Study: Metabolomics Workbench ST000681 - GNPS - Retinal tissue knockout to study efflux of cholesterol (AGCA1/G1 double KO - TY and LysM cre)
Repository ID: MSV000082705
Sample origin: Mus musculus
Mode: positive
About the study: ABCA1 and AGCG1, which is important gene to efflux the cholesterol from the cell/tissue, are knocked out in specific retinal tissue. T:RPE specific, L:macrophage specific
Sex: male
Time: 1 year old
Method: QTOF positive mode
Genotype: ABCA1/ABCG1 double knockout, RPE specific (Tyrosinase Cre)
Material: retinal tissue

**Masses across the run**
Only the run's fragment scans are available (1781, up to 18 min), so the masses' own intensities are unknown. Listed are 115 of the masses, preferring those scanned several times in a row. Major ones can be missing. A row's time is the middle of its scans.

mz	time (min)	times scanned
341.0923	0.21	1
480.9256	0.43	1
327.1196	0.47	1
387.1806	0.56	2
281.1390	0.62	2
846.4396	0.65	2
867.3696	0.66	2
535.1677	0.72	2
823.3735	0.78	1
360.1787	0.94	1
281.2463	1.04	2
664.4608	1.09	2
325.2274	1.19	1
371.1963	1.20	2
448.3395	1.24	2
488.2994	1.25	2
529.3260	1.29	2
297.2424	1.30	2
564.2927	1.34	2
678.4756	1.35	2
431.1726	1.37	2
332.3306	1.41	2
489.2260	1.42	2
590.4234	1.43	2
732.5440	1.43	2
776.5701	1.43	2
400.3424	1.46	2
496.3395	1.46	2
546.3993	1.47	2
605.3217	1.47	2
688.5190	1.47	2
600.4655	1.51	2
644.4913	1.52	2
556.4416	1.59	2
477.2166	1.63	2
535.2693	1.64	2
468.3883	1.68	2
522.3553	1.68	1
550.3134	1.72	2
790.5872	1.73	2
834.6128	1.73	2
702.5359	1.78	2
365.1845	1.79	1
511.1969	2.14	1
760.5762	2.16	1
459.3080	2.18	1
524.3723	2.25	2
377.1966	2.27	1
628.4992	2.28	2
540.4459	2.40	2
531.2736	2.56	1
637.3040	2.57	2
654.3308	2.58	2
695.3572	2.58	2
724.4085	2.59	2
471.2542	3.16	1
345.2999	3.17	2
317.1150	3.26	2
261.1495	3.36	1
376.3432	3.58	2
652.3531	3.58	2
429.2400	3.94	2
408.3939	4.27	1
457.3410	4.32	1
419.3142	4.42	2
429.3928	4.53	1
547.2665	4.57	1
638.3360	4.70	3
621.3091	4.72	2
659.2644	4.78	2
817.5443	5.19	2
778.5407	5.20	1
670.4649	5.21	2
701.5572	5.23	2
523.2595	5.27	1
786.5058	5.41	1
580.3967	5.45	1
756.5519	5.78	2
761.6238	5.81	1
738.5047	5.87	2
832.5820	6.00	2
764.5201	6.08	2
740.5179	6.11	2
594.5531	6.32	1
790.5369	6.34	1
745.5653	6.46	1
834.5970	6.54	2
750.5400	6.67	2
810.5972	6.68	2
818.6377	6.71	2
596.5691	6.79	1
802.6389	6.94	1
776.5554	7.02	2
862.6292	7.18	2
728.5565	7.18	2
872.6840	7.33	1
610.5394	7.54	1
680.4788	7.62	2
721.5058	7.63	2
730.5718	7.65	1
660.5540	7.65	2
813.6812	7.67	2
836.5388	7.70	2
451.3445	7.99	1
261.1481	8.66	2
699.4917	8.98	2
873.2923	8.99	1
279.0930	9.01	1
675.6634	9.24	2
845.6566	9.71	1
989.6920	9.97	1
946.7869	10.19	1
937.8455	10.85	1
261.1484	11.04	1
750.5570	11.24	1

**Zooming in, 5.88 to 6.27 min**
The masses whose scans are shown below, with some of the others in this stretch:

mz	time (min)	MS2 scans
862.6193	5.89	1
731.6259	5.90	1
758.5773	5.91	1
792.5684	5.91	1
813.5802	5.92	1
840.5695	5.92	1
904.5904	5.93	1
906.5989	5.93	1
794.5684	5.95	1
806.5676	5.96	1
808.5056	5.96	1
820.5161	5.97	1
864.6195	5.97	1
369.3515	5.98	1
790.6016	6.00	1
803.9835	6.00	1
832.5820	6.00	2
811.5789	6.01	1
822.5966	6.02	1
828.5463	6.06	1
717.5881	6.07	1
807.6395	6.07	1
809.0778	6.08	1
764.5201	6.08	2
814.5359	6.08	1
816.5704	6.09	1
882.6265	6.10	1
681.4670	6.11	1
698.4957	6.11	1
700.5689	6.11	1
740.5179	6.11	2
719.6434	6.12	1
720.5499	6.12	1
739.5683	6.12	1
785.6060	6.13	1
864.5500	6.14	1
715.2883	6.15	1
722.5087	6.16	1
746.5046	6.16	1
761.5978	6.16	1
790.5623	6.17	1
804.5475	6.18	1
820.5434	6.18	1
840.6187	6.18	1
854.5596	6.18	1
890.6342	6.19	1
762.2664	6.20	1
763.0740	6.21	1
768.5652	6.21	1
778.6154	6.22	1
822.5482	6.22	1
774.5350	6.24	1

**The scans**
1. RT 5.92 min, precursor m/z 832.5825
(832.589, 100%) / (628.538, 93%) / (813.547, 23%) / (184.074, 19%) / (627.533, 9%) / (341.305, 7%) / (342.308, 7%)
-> Ion C48H83NO8P+, likely [M+H]+ of C48H82NO8P; structure open. A better scan would help confirm this.
Fragment ions:
184.074 C5H15NO4P+
341.305 C21H41O3+
627.533 C41H71O4+
832.589 C48H83NO8P+ precursor

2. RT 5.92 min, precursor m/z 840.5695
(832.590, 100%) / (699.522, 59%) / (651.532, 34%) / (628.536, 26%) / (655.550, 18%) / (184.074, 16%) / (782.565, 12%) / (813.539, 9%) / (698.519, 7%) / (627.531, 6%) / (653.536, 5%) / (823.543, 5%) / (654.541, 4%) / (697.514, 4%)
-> Level 3: PG 40:6 | C46H79O10P | [M+NH4]+.
Fragment ions:
655.550 C39H75O7+
782.565 C44H81NO8P+

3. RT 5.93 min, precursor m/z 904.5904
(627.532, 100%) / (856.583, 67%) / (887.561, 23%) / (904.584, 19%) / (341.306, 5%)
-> Ion formula C47H87NO13P+; adduct and structure open.
Fragment ions:
341.306 C21H41O3+
887.561 C47H84O13P+
904.584 C47H87NO13P+ precursor

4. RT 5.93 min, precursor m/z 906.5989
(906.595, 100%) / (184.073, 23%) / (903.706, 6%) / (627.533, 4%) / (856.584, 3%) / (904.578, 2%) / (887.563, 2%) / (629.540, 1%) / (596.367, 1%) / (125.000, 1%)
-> phosphatidylcholine; PC 46:12; C54H84NO8P; [M+H]+.
Fragment ions:
125.000 C2H6O4P+
184.073 C5H15NO4P+
856.584 C50H83NO8P+
906.595 C54H85NO8P+ precursor

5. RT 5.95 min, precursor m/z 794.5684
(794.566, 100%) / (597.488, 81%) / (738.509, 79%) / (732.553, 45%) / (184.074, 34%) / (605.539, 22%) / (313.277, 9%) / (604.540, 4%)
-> Ion C45H81NO8P+, likely [M+H]+ of C45H80NO8P; structure open.
Fragment ions:
184.074 C5H15NO4P+
604.540 C35H75NO4P+
738.509 C41H73NO8P+
794.566 C45H81NO8P+ precursor

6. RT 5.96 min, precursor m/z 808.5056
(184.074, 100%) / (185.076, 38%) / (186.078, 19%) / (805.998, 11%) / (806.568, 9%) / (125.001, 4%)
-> Lipid PS 38:6 (C44H74NO10P, [M+H]+); chains and positions are not fixed.
Fragment ions:
125.001 C2H6O4P+
184.074 C5H15NO4P+

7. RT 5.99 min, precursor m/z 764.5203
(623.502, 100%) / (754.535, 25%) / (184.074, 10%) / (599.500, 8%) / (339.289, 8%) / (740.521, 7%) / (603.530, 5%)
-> Ion formula C43H75NO8P+; adduct and structure open.

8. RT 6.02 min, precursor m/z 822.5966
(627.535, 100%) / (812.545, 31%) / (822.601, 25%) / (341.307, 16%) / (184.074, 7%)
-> Best ion formula, uncertain: C47H85NO8P+. A better scan would help confirm this.
Fragment ions:
184.074 C5H15NO4P+
341.307 C21H41O3+
627.535 C41H71O4+
822.601 C47H85NO8P+ precursor

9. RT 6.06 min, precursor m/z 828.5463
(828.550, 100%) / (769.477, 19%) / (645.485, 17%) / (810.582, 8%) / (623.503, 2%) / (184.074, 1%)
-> Ion C46H80NNaO8P+, likely [M+Na]+ of C46H80NO8P; structure open. Likely class: Glycerophospholipids.
Fragment ions:
769.477 C43H71NaO8P+
828.550 C46H80NNaO8P+ precursor

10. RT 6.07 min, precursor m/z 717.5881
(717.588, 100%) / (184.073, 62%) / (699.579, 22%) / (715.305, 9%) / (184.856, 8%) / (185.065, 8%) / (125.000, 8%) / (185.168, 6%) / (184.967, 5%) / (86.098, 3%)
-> SM 35:1;O2, C40H81N2O6P, [M+H]+; sphingomyelin by its class-specific fragments.
Fragment ions:
86.098 C5H12N+
125.000 C2H6O4P+
184.073 C5H15NO4P+
699.579 C40H80N2O5P+
717.588 C40H82N2O6P+ precursor

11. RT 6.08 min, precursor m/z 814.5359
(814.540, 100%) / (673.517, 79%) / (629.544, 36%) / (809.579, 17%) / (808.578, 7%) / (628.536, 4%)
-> PE 42:9, C47H76NO8P, [M+H]+; phosphatidylethanolamine by its class-specific fragments.

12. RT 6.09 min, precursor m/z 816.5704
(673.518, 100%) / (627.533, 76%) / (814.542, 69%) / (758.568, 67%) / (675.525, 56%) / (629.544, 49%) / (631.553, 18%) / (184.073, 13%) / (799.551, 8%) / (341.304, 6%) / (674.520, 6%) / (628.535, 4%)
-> Best ion formula, uncertain: C44H83NO10P+. A better scan would help confirm this.
Fragment ions:
184.073 C5H15NO4P+
341.304 C21H41O3+
631.553 C37H75O7+
673.518 C38H74O7P+
675.525 C41H71O7+
758.568 C42H81NO8P+
799.551 C44H80O10P+

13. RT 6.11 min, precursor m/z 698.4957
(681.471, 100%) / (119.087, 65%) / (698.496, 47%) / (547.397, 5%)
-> Best ion formula, uncertain: C42H68NO7+.
Candidates for C42H64O7 [M+NH4]+, with the chance of each:
CCCCCCCCCCCCCCCCCC(=O)OCC(O)C1OC(c2ccc(C)c(C)c2)OC2COC(c3ccc(C)c(C)c3)OC21 14%
none of these 86%
Fragment ions:
119.087 C9H11+
547.397 C33H55O6+
681.471 C42H65O7+
698.496 C42H68NO7+ precursor

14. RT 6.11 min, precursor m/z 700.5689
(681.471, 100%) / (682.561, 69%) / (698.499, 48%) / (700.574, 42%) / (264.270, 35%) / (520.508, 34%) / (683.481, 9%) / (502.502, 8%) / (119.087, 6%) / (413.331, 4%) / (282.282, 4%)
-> HexCer 18:1;O2/16:0, C40H77NO8, [M+H]+; hexosylceramide by its class-specific fragments.
Fragment ions:
119.087 C9H11+
264.270 C18H34N+
282.282 C18H36NO+
502.502 C34H64NO+
520.508 C34H66NO2+
682.561 C40H76NO7+
700.574 C40H78NO8+ precursor

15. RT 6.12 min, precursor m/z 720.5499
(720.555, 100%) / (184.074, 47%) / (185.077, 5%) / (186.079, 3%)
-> [M+H]+ of PC 31:0, C39H78NO8P (rule-based lipid annotation).
Fragment ions:
184.074 C5H15NO4P+
720.555 C39H79NO8P+ precursor

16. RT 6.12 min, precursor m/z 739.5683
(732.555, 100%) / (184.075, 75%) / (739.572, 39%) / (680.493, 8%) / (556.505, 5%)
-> Appears at about the same time as scan 10, and together they fit one molecule, C40H81N2O6P, as [M+H]+ there and [M+Na]+ here. So this ion is probably C40H81N2NaO6P+.

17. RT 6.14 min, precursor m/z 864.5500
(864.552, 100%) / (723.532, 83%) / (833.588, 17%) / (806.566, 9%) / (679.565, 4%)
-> PE 46:12, C51H78NO8P, [M+H]+; phosphatidylethanolamine by its class-specific fragments.

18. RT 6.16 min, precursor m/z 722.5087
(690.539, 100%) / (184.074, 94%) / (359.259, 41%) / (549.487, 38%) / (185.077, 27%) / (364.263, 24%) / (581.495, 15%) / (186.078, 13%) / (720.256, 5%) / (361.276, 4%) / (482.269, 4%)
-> Ion formula C41H73NO7P+; adduct and structure open.
Fragment ions:
184.074 C5H15NO4P+
359.259 C23H35O3+
361.276 C23H37O3+
482.269 C25H41NO6P+
549.487 C35H65O4+
581.495 C39H65O3+

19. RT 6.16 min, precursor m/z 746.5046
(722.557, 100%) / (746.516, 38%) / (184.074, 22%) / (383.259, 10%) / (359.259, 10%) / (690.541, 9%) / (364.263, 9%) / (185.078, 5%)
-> Best ion formula, uncertain: C43H73NO7P+. A better scan would help confirm this. Much of the strong signal is not assigned to this ion.

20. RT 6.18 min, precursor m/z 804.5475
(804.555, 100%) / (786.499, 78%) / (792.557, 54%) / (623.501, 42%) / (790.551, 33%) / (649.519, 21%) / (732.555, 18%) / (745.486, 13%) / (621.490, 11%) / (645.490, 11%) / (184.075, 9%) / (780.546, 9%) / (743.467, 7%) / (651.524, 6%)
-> Best ion formula, uncertain: C44H80NNaO8P+. A better scan would help confirm this.

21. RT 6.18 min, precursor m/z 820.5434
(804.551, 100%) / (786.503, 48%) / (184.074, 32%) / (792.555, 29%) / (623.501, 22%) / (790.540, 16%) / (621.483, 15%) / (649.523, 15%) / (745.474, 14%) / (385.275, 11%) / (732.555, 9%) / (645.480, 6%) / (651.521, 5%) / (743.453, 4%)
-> Precursor loses CO to 792.555, CH2O to 790.540.

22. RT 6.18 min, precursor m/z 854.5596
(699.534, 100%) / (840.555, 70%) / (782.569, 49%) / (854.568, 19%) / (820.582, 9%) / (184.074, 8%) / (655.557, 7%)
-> A weak lead: PC 40:7, C48H82NO8P, [M+Na]+. This ion alone may not settle the call.
Fragment ions:
840.555 C47H80NNaO8P+
854.568 C48H82NNaO8P+ precursor

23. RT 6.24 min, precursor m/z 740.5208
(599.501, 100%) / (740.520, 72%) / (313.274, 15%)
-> phosphatidylethanolamine; PE 36:4; C41H74NO8P; [M+H]+.
Fragment ions:
313.274 C19H37O3+
740.520 C41H75NO8P+ precursor

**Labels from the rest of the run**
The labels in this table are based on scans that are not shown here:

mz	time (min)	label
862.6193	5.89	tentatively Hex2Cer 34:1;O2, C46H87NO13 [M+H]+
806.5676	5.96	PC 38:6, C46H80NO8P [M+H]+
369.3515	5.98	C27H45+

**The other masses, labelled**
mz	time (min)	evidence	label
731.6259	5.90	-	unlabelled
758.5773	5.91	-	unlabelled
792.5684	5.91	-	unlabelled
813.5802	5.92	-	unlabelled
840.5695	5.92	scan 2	PG 40:6 or its isomer BMP, C46H79O10P [M+NH4]+
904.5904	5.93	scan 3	C47H87NO13P+
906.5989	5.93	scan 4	PC 46:12, C54H84NO8P [M+H]+
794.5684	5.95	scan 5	probably C45H80NO8P [M+H]+
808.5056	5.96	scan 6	PS 38:6, C44H74NO10P [M+H]+
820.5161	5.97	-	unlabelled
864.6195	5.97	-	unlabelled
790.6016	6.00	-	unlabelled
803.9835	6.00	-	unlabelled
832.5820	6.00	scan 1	probably C48H82NO8P [M+H]+
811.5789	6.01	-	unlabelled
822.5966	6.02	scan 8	tentatively C47H85NO8P+
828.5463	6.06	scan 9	probably C46H80NO8P [M+Na]+
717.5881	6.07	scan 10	SM 35:1;O2, C40H81N2O6P [M+H]+
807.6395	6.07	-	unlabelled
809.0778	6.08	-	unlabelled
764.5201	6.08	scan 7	probably C43H75NO8P+
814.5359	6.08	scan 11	PE 42:9, C47H76NO8P [M+H]+
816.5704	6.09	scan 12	tentatively C44H83NO10P+
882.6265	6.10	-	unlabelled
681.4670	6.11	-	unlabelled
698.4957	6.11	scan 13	tentatively C42H68NO7+
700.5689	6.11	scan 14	HexCer 18:1;O2/16:0, C40H77NO8 [M+H]+
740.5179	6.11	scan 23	PE 36:4, C41H74NO8P [M+H]+
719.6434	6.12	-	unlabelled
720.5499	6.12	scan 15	PC 31:0, C39H78NO8P [M+H]+
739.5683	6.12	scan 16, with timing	probably [M+Na]+ of the molecule that gives 717.5881 (SM 35:1;O2)
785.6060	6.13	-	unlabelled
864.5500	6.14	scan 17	PE 46:12, C51H78NO8P [M+H]+
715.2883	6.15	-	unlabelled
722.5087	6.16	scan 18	C41H73NO7P+
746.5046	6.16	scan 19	tentatively C43H73NO7P+ (the spectrum may be mixed)
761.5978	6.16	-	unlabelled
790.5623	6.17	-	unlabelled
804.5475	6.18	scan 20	tentatively C44H80NNaO8P+
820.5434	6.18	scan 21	unlabelled
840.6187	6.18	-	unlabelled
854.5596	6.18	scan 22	tentatively PC 40:7, C48H82NO8P [M+Na]+
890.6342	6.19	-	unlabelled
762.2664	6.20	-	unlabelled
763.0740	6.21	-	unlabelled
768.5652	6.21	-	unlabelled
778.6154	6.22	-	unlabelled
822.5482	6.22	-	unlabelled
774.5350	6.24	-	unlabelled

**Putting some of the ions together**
- At 6.07 min, 2 masses probably come from one molecule, SM 35:1;O2 (C40H81N2O6P): 717.5881 [M+H]+ and 739.5683 [M+Na]+.